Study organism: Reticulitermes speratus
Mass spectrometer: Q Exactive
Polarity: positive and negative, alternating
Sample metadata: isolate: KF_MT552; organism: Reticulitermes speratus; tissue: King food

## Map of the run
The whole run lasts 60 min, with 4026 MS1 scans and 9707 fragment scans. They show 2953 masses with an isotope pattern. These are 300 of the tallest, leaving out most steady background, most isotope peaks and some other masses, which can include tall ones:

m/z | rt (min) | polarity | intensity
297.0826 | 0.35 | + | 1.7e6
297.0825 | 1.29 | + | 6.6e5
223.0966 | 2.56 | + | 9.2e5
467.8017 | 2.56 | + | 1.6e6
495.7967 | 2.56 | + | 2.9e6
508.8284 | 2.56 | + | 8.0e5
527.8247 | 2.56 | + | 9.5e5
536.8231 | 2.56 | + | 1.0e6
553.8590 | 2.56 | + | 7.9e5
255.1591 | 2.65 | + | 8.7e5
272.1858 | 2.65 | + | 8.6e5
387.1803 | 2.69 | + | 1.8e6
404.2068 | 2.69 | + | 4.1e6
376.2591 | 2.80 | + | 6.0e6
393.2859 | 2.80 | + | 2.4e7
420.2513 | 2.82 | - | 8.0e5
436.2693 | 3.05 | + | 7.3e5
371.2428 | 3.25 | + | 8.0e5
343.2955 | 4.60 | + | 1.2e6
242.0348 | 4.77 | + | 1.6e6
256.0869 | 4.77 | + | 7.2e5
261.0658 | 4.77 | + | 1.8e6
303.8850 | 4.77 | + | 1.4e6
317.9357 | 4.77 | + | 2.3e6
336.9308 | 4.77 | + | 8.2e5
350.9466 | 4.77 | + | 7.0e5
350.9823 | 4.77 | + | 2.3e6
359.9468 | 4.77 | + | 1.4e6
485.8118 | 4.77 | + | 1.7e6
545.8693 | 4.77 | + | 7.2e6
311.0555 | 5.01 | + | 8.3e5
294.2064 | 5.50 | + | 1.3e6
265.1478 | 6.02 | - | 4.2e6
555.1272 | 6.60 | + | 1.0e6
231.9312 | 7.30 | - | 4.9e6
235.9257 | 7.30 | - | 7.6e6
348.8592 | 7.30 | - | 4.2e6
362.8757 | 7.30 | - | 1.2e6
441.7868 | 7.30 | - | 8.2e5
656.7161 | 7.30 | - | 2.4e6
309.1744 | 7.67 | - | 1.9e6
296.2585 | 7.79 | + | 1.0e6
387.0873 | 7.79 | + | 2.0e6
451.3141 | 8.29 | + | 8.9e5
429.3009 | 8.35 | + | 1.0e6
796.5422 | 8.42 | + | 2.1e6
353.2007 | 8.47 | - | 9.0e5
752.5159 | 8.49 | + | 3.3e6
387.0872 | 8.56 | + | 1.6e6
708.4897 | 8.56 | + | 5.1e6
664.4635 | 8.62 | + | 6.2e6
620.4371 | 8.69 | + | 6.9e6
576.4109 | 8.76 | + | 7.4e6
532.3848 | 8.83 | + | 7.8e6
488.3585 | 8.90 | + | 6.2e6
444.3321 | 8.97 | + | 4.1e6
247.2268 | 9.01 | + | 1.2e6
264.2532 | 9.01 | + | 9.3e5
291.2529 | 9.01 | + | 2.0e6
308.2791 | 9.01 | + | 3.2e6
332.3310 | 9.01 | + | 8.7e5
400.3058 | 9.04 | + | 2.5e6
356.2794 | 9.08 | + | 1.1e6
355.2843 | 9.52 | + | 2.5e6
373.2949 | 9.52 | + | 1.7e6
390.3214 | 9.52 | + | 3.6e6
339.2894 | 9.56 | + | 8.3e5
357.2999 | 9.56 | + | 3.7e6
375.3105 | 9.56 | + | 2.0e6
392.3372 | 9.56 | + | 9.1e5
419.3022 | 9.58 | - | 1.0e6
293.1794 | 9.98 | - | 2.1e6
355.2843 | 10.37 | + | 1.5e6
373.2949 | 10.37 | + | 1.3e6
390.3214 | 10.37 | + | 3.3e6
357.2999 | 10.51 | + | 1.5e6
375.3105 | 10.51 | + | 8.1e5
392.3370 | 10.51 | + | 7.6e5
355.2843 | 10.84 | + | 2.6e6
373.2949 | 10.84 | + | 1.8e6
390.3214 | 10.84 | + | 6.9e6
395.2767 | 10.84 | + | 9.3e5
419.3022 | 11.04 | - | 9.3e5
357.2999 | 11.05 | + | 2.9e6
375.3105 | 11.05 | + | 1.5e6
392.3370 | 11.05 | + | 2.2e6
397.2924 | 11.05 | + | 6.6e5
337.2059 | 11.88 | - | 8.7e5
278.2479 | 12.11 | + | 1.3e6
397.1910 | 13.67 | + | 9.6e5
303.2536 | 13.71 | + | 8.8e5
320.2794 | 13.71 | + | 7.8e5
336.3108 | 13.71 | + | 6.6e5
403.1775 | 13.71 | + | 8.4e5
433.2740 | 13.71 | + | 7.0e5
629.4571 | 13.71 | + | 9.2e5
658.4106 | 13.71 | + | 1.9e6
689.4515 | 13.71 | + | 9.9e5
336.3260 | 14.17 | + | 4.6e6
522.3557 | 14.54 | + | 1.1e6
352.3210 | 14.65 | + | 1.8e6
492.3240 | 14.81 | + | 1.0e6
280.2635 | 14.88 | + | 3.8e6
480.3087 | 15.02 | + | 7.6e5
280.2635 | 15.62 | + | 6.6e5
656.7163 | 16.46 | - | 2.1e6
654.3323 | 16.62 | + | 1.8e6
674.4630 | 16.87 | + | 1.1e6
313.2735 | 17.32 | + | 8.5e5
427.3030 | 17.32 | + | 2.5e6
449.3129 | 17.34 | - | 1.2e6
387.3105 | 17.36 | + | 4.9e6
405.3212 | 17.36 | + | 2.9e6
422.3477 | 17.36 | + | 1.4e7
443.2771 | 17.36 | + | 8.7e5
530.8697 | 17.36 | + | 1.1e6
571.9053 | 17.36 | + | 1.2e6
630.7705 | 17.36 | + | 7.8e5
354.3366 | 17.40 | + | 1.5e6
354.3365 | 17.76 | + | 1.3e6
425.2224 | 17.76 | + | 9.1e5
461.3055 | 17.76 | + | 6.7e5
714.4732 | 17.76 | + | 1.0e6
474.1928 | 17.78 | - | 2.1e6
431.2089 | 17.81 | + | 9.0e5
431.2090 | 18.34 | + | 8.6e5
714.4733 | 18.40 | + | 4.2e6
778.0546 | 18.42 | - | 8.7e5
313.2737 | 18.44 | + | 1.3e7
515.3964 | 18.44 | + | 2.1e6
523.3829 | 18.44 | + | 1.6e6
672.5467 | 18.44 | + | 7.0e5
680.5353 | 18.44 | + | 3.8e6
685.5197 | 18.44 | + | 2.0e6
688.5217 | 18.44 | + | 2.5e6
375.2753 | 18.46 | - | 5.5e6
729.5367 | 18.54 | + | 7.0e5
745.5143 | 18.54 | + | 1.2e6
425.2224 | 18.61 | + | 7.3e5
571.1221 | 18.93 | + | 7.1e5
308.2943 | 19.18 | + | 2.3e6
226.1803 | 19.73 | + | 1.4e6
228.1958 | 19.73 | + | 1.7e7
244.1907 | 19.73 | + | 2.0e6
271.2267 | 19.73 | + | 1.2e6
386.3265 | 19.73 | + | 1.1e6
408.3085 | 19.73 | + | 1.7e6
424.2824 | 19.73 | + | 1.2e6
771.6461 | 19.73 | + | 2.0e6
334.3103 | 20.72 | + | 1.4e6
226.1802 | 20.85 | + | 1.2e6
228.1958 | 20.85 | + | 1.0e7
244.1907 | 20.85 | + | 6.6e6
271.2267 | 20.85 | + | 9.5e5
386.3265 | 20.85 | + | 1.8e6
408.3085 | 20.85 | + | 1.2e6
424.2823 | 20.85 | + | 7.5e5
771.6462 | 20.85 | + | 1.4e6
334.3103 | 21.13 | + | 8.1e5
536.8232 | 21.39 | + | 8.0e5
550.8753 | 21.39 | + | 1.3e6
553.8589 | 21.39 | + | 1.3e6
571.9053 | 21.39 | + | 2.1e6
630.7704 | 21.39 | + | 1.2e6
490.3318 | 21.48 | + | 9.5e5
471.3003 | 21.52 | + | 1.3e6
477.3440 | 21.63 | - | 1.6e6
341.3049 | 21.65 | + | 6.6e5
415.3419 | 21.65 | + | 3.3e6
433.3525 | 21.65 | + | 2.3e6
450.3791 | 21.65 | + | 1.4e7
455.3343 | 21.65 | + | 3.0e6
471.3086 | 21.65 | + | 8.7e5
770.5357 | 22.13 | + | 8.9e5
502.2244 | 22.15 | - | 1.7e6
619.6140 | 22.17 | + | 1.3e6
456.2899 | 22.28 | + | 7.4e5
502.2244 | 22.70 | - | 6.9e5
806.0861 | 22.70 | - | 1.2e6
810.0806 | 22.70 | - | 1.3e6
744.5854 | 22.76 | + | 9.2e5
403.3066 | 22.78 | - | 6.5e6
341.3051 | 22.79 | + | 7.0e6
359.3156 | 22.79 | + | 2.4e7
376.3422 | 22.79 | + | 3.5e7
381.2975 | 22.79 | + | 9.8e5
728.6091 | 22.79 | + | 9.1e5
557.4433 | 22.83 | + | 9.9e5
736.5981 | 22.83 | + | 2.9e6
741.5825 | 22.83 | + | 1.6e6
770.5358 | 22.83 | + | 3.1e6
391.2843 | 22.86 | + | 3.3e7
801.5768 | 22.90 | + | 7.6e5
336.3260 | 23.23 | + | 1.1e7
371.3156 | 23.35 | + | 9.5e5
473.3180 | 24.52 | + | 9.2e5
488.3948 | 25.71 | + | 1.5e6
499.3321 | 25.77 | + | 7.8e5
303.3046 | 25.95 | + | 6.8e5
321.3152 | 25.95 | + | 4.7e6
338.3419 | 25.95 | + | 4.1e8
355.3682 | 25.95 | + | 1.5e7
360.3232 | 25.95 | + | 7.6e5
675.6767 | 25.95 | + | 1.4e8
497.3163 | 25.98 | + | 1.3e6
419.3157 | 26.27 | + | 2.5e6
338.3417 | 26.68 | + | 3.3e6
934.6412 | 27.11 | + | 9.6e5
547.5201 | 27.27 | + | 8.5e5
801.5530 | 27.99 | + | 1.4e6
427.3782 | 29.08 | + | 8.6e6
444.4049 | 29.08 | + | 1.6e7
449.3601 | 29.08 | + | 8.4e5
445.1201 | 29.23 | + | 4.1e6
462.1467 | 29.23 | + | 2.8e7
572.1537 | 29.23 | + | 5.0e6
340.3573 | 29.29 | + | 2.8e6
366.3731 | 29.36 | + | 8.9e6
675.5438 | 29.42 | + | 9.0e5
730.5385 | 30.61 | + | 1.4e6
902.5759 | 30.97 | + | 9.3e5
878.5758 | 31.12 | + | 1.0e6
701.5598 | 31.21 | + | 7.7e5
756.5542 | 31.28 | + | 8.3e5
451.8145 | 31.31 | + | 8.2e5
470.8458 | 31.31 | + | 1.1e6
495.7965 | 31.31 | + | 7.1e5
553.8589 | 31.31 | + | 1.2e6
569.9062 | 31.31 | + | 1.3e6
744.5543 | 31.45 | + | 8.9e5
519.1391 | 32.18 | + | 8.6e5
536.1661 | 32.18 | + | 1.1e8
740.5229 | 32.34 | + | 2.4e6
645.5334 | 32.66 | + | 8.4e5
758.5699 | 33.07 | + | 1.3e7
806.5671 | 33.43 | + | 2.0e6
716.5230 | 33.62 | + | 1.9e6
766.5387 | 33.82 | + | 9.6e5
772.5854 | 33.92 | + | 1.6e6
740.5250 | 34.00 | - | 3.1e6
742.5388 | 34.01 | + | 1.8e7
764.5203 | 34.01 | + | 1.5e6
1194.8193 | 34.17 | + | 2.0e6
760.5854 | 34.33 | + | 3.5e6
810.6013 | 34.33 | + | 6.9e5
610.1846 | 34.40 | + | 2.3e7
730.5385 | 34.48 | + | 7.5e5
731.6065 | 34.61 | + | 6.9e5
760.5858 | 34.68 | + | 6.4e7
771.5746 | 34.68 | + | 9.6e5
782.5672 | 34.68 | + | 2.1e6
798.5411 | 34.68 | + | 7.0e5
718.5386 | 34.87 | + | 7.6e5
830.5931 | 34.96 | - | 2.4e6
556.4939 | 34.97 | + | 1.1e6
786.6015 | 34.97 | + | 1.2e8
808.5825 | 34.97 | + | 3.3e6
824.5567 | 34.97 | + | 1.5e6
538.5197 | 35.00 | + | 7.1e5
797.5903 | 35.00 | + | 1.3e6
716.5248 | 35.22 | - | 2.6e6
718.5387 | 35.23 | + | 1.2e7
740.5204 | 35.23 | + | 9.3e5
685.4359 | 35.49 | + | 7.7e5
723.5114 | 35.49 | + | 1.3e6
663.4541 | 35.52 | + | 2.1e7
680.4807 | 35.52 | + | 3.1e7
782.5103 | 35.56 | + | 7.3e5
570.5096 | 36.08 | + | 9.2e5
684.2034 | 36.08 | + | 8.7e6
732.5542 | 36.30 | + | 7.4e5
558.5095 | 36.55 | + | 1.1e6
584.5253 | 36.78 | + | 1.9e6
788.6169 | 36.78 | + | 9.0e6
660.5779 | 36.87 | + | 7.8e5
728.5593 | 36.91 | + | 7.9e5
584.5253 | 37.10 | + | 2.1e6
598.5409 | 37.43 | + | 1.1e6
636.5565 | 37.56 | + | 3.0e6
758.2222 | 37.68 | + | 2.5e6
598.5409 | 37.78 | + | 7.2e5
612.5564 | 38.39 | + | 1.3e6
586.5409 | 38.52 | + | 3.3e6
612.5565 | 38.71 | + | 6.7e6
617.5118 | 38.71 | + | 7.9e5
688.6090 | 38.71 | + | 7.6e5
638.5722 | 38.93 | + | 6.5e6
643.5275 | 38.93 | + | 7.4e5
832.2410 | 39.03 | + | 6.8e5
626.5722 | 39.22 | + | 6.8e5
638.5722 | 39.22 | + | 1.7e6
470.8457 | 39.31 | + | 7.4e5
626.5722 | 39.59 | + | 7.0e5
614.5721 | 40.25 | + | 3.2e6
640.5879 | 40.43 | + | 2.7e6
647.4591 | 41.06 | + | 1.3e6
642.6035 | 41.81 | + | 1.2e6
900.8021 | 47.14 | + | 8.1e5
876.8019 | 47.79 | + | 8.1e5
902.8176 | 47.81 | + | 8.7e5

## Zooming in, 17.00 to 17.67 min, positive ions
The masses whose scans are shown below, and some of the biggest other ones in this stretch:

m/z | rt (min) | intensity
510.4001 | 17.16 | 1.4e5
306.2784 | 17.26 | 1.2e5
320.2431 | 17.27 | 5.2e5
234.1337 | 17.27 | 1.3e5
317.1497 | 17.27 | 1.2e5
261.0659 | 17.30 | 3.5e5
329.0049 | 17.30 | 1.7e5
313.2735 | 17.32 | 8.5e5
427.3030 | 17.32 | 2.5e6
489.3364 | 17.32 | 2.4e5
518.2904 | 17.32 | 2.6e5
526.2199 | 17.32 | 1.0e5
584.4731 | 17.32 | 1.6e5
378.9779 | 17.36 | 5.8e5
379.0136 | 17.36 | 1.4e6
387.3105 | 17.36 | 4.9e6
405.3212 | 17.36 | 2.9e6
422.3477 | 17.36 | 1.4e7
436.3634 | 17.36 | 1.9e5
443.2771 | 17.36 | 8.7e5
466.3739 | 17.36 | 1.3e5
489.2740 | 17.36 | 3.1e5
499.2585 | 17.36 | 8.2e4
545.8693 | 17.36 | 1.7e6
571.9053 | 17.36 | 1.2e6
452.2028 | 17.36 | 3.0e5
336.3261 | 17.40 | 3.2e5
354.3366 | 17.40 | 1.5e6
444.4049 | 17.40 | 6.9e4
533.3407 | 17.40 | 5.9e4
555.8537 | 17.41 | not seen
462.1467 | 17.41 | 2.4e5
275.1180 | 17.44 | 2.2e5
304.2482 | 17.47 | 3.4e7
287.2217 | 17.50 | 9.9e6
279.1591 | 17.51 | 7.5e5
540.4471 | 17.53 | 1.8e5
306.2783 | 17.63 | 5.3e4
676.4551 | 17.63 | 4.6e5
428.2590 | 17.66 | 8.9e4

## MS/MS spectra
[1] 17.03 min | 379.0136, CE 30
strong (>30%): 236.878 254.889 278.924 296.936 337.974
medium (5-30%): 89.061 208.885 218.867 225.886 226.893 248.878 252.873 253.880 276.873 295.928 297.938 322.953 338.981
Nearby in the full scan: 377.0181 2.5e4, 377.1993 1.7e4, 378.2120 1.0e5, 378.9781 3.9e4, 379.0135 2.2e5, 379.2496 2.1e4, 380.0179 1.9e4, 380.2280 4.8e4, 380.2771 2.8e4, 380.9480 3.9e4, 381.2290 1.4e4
Likely inorganic or metal-containing ion.

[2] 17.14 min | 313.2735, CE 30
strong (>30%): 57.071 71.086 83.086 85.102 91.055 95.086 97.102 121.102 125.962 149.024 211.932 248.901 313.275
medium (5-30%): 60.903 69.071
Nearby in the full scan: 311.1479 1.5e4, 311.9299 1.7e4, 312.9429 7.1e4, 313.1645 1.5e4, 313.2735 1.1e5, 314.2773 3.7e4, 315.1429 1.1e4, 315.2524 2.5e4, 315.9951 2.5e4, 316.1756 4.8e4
Unknown.

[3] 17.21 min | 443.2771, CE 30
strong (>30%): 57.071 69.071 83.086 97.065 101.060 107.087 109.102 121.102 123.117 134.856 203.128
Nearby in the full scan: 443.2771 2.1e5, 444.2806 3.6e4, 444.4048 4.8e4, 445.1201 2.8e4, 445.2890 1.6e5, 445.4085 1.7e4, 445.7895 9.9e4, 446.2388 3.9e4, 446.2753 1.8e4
Tentatively [3-(2,3-dihydroxypropoxy)-2-hydroxypropyl] hexadecanoate, CCCCCCCCCCCCCCCC(=O)OCC(O)COCC(O)CO or a related isomer (C22H44O6, [M+K]+). Class: Glycerolipids. This ion alone may not settle the call.
Peak assignments: 203.128: C10H19O4+; 123.117: C9H15+; 121.102: C9H13+; 109.102: C8H13+; 107.087: C8H11+; 101.060: C5H9O2+; 97.065: C6H9O+; 83.086: C6H11+; 69.071: C5H9+

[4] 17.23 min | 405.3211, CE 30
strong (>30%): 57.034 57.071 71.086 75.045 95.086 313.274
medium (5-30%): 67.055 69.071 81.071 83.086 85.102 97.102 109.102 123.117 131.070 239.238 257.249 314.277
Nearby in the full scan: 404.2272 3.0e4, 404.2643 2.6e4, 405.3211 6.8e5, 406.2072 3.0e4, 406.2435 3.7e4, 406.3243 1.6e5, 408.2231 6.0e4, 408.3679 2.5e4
Comes out with scan 3, and the two masses fit one molecule, C22H44O6, as [M+K]+ there and [M+H]+ here. Tentatively [3-(2,3-dihydroxypropoxy)-2-hydroxypropyl] hexadecanoate, CCCCCCCCCCCCCCCC(=O)OCC(O)COCC(O)CO or a related isomer (C22H44O6, [M+H]+).
Structure candidates for C22H44O6 [M+H]+, most likely first: [3-(2,3-dihydroxypropoxy)-2-hydroxypropyl] hexadecanoate, CCCCCCCCCCCCCCCC(=O)OCC(O)COCC(O)CO (0.34); [2-(2,3-dihydroxypropoxy)-3-hydroxypropyl] hexadecanoate, CCCCCCCCCCCCCCCC(=O)OCC(CO)OCC(O)CO (0.06); CCCCCCCCCCCCCCCC(=O)OC(CO)COCC(O)CO (in silico) (0.03); other (0.57)
Peak assignments: 313.274: C19H37O3+; 257.249: C16H33O2+; 239.238: C16H31O+; 131.070: C6H11O3+; 123.117: C9H15+; 109.102: C8H13+; 97.102: C7H13+; 95.086: C7H11+; 85.102: C6H13+; 83.086: C6H11+; 81.071: C6H9+; 75.045: C3H7O2+; 71.086: C5H11+; 69.071: C5H9+; 67.055: C5H7+; 57.071: C4H9+; 57.034: C3H5O+

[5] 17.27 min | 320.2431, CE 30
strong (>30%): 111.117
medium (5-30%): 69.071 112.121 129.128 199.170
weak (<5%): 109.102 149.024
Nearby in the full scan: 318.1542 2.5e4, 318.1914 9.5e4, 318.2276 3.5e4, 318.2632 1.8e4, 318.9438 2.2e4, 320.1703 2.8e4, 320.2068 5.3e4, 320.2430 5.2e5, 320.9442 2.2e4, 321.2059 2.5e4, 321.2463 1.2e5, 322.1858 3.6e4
Ion C16H34NO5+, likely [M+NH4]+ of C16H30O5; structure open.
Peak assignments: 199.170: C12H23O2+; 129.128: C8H17O+; 111.117: C8H15+; 69.071: C5H9+

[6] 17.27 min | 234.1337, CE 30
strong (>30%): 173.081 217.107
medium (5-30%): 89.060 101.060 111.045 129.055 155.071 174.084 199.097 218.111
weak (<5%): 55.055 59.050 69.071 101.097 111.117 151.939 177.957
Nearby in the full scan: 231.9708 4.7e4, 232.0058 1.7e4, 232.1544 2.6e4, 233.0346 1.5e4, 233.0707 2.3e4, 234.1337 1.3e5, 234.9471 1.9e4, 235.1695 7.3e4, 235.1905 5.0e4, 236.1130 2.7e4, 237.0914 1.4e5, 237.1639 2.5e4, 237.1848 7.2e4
The ion is C10H20NO5+.
Peak assignments: 217.107: C10H17O5+; 199.097: C10H15O4+; 173.081: C8H13O4+; 155.071: C8H11O3+; 129.055: C6H9O3+; 111.117: C8H15+; 111.045: C6H7O2+; 101.060: C5H9O2+; 89.060: C4H9O2+

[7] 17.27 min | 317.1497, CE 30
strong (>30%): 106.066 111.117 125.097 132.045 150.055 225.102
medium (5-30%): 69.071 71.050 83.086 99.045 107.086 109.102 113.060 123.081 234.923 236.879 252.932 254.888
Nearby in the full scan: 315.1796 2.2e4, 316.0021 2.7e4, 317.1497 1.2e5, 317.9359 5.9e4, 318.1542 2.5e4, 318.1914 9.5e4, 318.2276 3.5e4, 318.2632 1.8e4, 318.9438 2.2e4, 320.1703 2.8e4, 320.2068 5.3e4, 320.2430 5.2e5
No confident match or formula.

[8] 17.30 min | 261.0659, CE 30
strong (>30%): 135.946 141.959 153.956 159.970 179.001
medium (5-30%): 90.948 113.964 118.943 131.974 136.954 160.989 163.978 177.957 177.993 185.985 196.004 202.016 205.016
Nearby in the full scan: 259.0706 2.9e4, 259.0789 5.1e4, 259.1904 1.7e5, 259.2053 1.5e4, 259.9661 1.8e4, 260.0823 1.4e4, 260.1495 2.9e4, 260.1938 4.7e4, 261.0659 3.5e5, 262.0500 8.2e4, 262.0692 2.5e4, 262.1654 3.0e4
Likely iron adduct ion: FeC9H19NO4+.

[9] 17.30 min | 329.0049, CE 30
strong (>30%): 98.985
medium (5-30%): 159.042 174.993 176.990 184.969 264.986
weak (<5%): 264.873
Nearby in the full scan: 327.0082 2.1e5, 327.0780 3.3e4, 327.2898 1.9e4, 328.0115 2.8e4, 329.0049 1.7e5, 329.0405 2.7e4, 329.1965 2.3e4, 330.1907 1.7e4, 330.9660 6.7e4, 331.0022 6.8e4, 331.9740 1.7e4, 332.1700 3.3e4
Likely inorganic or metal-containing ion. A better scan would help confirm this.

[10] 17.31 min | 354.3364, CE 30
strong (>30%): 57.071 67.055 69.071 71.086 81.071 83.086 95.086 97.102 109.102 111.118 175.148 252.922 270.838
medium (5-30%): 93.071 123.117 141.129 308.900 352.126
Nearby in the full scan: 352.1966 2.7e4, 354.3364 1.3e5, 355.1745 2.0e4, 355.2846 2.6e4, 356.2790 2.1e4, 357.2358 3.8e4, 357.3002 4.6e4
Best ion formula, uncertain: C22H44NO2+. This ion alone may not settle the call.
Peak assignments: 175.148: C13H19+; 141.129: C9H17O+; 123.117: C9H15+; 111.118: C8H15+; 109.102: C8H13+; 97.102: C7H13+; 95.086: C7H11+; 93.071: C7H9+; 83.086: C6H11+; 81.071: C6H9+; 71.086: C5H11+; 69.071: C5H9+; 67.055: C5H7+; 57.071: C4H9+

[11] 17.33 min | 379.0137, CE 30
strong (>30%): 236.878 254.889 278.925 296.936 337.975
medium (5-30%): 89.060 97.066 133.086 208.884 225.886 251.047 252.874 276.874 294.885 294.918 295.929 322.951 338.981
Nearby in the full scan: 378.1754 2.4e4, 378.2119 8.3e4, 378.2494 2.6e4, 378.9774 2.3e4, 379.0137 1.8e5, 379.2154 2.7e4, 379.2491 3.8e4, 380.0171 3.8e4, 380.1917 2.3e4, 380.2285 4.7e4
Likely inorganic or metal-containing ion.

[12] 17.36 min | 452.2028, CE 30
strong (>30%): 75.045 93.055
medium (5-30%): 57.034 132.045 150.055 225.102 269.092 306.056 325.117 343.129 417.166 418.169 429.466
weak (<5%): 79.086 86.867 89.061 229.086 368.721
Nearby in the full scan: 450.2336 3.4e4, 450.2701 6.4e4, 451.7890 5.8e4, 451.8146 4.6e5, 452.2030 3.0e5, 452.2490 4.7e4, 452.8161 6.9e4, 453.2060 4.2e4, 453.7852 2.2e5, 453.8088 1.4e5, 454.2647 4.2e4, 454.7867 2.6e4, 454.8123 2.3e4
Ion C21H30N3O8+, likely [M+NH4]+ of C21H26N2O8; structure open.
Structure candidates for C21H26N2O8 [M+NH4]+, most likely first: O=C(Nc1ccc(Cc2ccc(NC(=O)OCC(O)CO)cc2)cc1)OCC(O)CO (in silico) (0.21); O=C(Nc1ccc(Cc2ccc(NC(=O)OC(CO)CO)cc2)cc1)OC(CO)CO (0.06); other (0.73)
Peak assignments: 417.166: C21H25N2O7+; 225.102: C14H13N2O+; 150.055: C8H8NO2+; 132.045: C8H6NO+; 93.055: C3H9O3+; 89.061: C4H9O2+; 75.045: C3H7O2+; 57.034: C3H5O+

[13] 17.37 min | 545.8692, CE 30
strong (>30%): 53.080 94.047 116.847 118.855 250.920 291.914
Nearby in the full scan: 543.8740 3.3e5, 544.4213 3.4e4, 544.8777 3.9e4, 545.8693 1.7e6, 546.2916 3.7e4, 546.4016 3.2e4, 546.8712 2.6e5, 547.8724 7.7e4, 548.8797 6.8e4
Likely inorganic or metal-containing ion.

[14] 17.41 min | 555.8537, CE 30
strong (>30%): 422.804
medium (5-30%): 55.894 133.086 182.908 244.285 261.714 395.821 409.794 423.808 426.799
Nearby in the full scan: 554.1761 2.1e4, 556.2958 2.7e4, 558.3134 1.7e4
Likely inorganic or metal-containing ion.

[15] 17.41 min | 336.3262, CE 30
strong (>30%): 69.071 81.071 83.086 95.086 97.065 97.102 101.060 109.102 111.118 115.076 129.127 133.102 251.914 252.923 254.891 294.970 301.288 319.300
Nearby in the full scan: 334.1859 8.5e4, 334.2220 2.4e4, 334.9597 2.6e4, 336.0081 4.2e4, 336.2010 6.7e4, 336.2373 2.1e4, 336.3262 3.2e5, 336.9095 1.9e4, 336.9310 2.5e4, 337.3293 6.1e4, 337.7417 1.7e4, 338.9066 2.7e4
The ion is C22H42NO+.
Peak assignments: 319.300: C22H39O+; 133.102: C10H13+; 129.127: C8H17O+; 111.118: C8H15+; 109.102: C8H13+; 97.102: C7H13+; 97.065: C6H9O+; 95.086: C7H11+; 83.086: C6H11+; 81.071: C6H9+; 69.071: C5H9+

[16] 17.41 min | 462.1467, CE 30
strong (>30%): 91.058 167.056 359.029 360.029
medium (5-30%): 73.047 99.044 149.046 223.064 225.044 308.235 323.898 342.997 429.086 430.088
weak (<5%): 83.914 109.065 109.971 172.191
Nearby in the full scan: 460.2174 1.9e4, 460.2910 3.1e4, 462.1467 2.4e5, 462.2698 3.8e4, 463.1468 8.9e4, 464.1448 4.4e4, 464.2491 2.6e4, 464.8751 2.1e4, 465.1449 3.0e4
Likely siloxane background ion.

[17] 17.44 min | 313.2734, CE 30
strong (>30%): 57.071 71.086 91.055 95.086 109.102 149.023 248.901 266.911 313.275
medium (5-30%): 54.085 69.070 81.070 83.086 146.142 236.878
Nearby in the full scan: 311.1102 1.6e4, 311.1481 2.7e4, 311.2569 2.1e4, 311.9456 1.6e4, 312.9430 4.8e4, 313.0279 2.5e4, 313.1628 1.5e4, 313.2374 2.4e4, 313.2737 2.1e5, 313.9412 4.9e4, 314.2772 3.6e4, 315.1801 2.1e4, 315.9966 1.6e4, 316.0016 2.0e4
The ion is C19H37O3+.
Peak assignments: 313.275: precursor; 109.102: C8H13+; 95.086: C7H11+; 91.055: C7H7+; 83.086: C6H11+; 81.070: C6H9+; 71.086: C5H11+; 69.070: C5H9+; 57.071: C4H9+

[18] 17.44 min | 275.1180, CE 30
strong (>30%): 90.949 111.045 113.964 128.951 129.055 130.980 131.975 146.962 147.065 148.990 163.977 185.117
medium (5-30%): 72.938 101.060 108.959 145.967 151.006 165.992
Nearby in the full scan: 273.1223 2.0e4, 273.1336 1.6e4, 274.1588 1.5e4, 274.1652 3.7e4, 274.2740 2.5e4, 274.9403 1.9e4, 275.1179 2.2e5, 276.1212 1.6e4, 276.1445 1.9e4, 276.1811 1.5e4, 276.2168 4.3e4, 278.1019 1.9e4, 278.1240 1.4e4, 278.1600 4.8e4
Likely iron adduct ion: FeC11H25NO3+.

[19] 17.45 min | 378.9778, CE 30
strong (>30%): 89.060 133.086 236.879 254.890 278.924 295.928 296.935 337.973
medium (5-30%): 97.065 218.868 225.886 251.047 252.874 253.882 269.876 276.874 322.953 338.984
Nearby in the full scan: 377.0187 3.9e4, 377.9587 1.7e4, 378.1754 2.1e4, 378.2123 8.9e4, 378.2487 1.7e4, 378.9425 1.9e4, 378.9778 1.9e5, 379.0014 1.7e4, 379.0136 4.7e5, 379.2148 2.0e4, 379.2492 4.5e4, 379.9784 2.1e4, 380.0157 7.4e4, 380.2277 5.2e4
Likely inorganic or metal-containing ion. The spectrum may be mixed.

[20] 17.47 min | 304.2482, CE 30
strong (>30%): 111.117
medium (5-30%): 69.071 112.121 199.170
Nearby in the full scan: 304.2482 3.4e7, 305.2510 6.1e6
[M+NH4]+ of C16H30O4, probably 2,2,4-Trimethyl-1,3-pentadienol diisobutyrate, CC(C)C(=O)OCC(C)(C)C(OC(=O)C(C)C)C(C)C.
Structure candidates for C16H30O4 [M+NH4]+, most likely first: 2,2,4-Trimethyl-1,3-pentadienol diisobutyrate, CC(C)C(=O)OCC(C)(C)C(OC(=O)C(C)C)C(C)C (0.87); (3-butanoyloxy-2,2,4-trimethylpentyl) butanoate, CCCC(=O)OCC(C)(C)C(OC(=O)CCC)C(C)C (0.04); other (0.09)
Peak assignments: 199.170: C12H23O2+; 111.117: C8H15+; 69.071: C5H9+

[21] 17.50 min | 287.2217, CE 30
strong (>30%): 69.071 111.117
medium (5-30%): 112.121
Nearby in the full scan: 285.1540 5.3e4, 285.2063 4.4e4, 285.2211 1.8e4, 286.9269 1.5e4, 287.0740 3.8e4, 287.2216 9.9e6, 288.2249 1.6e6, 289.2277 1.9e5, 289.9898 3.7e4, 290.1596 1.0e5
[M+H]+ of C16H30O4: 2,2,4-Trimethyl-1,3-pentadienol diisobutyrate, CC(C)C(=O)OCC(C)(C)C(OC(=O)C(C)C)C(C)C.
Structure candidates for C16H30O4 [M+H]+, most likely first: 2,2,4-Trimethyl-1,3-pentadienol diisobutyrate, CC(C)C(=O)OCC(C)(C)C(OC(=O)C(C)C)C(C)C (0.93); other (0.07)
Peak assignments: 111.117: C8H15+; 69.071: C5H9+

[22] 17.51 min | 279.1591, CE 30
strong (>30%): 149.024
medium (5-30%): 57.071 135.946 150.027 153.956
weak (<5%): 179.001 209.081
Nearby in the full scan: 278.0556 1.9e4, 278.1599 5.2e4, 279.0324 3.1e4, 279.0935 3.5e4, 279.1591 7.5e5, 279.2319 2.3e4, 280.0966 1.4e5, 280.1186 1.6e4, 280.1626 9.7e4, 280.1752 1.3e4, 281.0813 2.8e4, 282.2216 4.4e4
Ion C16H23O4+, likely [M+H]+ of C16H22O4; structure open. This spectrum alone may not be enough to confirm it.
Peak assignments: 149.024: C8H5O3+; 57.071: C4H9+

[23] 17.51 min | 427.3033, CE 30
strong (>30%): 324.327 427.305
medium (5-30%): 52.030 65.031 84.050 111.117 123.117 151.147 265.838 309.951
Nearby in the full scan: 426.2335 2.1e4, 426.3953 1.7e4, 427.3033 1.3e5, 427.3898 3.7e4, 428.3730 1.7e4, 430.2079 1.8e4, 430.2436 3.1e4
This mass peaks at the same time as that of scan 3, and the two masses fit one molecule, C22H44O6, as [M+K]+ there and [M+Na]+ here. That would make the ion C22H44NaO6+.

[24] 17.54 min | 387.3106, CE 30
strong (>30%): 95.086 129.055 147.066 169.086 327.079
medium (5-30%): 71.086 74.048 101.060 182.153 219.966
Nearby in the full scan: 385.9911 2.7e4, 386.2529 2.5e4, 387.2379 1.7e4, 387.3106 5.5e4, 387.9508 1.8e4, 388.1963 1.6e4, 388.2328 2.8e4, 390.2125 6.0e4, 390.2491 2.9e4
Ion C22H43O5+, likely [M+H]+ of C22H42O5; structure open.
Peak assignments: 169.086: C9H13O3+; 147.066: C6H11O4+; 129.055: C6H9O3+; 101.060: C5H9O2+; 95.086: C7H11+; 71.086: C5H11+

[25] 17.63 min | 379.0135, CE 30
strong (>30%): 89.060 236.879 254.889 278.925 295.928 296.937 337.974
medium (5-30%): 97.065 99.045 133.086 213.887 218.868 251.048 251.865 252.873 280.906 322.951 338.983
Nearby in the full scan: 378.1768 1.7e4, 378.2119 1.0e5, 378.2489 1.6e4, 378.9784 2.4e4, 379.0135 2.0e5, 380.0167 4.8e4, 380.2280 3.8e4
Likely inorganic or metal-containing ion.

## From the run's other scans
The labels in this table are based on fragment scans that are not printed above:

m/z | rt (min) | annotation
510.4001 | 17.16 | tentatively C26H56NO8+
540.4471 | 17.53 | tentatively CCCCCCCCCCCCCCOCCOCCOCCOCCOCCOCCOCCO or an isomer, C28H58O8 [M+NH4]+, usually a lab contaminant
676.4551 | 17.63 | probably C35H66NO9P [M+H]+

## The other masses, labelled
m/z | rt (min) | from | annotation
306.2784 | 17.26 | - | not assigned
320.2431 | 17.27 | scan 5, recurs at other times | probably C16H30O5 [M+NH4]+ (perhaps background, or a peak's tail)
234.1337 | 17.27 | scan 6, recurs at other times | C10H20NO5+ (perhaps background, or a peak's tail)
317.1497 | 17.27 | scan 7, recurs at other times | not assigned (perhaps background, or a peak's tail)
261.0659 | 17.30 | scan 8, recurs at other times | probably an iron adduct ion (perhaps background, or a peak's tail)
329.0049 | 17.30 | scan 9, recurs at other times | probably an inorganic or metal-containing ion (perhaps background, or a peak's tail)
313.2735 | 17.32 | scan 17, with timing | C19H37O3+, probably an in-source fragment of the molecule that gives 405.3212 (C22H44O6), usually a lab contaminant
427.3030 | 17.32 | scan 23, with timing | probably [M+Na]+ of the molecule that gives 405.3212 (C22H44O6), usually a lab contaminant
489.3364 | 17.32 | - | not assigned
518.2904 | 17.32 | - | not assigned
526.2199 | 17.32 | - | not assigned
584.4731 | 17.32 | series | probably an ethoxylated polymer, in a series with steps of C2H4O
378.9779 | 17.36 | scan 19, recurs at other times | probably an inorganic or metal-containing ion (perhaps background, or a peak's tail)
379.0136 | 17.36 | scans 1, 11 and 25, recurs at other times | probably an inorganic or metal-containing ion (perhaps background, or a peak's tail)
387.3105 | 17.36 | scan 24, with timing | probably [M+H-H2O]+ of the molecule that gives 405.3212 (C22H44O6), usually a lab contaminant
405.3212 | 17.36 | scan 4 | tentatively [3-(2,3-dihydroxypropoxy)-2-hydroxypropyl] hexadecanoate or an isomer, C22H44O6 [M+H]+, usually a lab contaminant
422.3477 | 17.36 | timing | probably [M+NH4]+ of the molecule that gives 405.3212 (C22H44O6), usually a lab contaminant
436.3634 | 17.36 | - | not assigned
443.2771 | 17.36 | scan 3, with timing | probably [M+K]+ of the molecule that gives 405.3212 (C22H44O6), usually a lab contaminant
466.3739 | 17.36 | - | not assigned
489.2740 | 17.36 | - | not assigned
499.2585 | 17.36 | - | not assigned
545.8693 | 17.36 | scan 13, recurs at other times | probably an inorganic or metal-containing ion (perhaps background, or a peak's tail)
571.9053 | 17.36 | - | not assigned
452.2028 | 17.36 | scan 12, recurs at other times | probably C21H26N2O8 [M+NH4]+ (perhaps background, or a peak's tail)
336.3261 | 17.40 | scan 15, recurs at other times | C22H42NO+ (perhaps background, or a peak's tail)
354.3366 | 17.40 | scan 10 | tentatively C22H44NO2+
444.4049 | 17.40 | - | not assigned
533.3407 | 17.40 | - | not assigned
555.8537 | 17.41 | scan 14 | probably an inorganic or metal-containing ion (not in the survey scan, so doubtful)
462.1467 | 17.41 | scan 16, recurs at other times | probably a siloxane background ion (perhaps background, or a peak's tail)
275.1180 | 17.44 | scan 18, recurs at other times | probably an iron adduct ion (perhaps background, or a peak's tail)
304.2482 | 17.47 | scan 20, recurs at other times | likely 2,2,4-Trimethyl-1,3-pentadienol diisobutyrate, C16H30O4 [M+NH4]+, usually a lab contaminant (perhaps background, or a peak's tail)
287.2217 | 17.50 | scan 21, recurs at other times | 2,2,4-Trimethyl-1,3-pentadienol diisobutyrate, C16H30O4 [M+H]+, usually a lab contaminant (perhaps background, or a peak's tail)
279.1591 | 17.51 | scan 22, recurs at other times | probably C16H22O4 [M+H]+ (perhaps background, or a peak's tail)
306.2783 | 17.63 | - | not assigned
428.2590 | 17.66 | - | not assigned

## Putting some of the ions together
- At 17.36 min, 6 masses probably come from one molecule, tentatively [3-(2,3-dihydroxypropoxy)-2-hydroxypropyl] hexadecanoate or an isomer (C22H44O6), usually a lab contaminant: 405.3212 [M+H]+, 427.3030 [M+Na]+, 422.3477 [M+NH4]+, 443.2771 [M+K]+, 387.3105 [M+H-H2O]+ and 313.2735 fragment.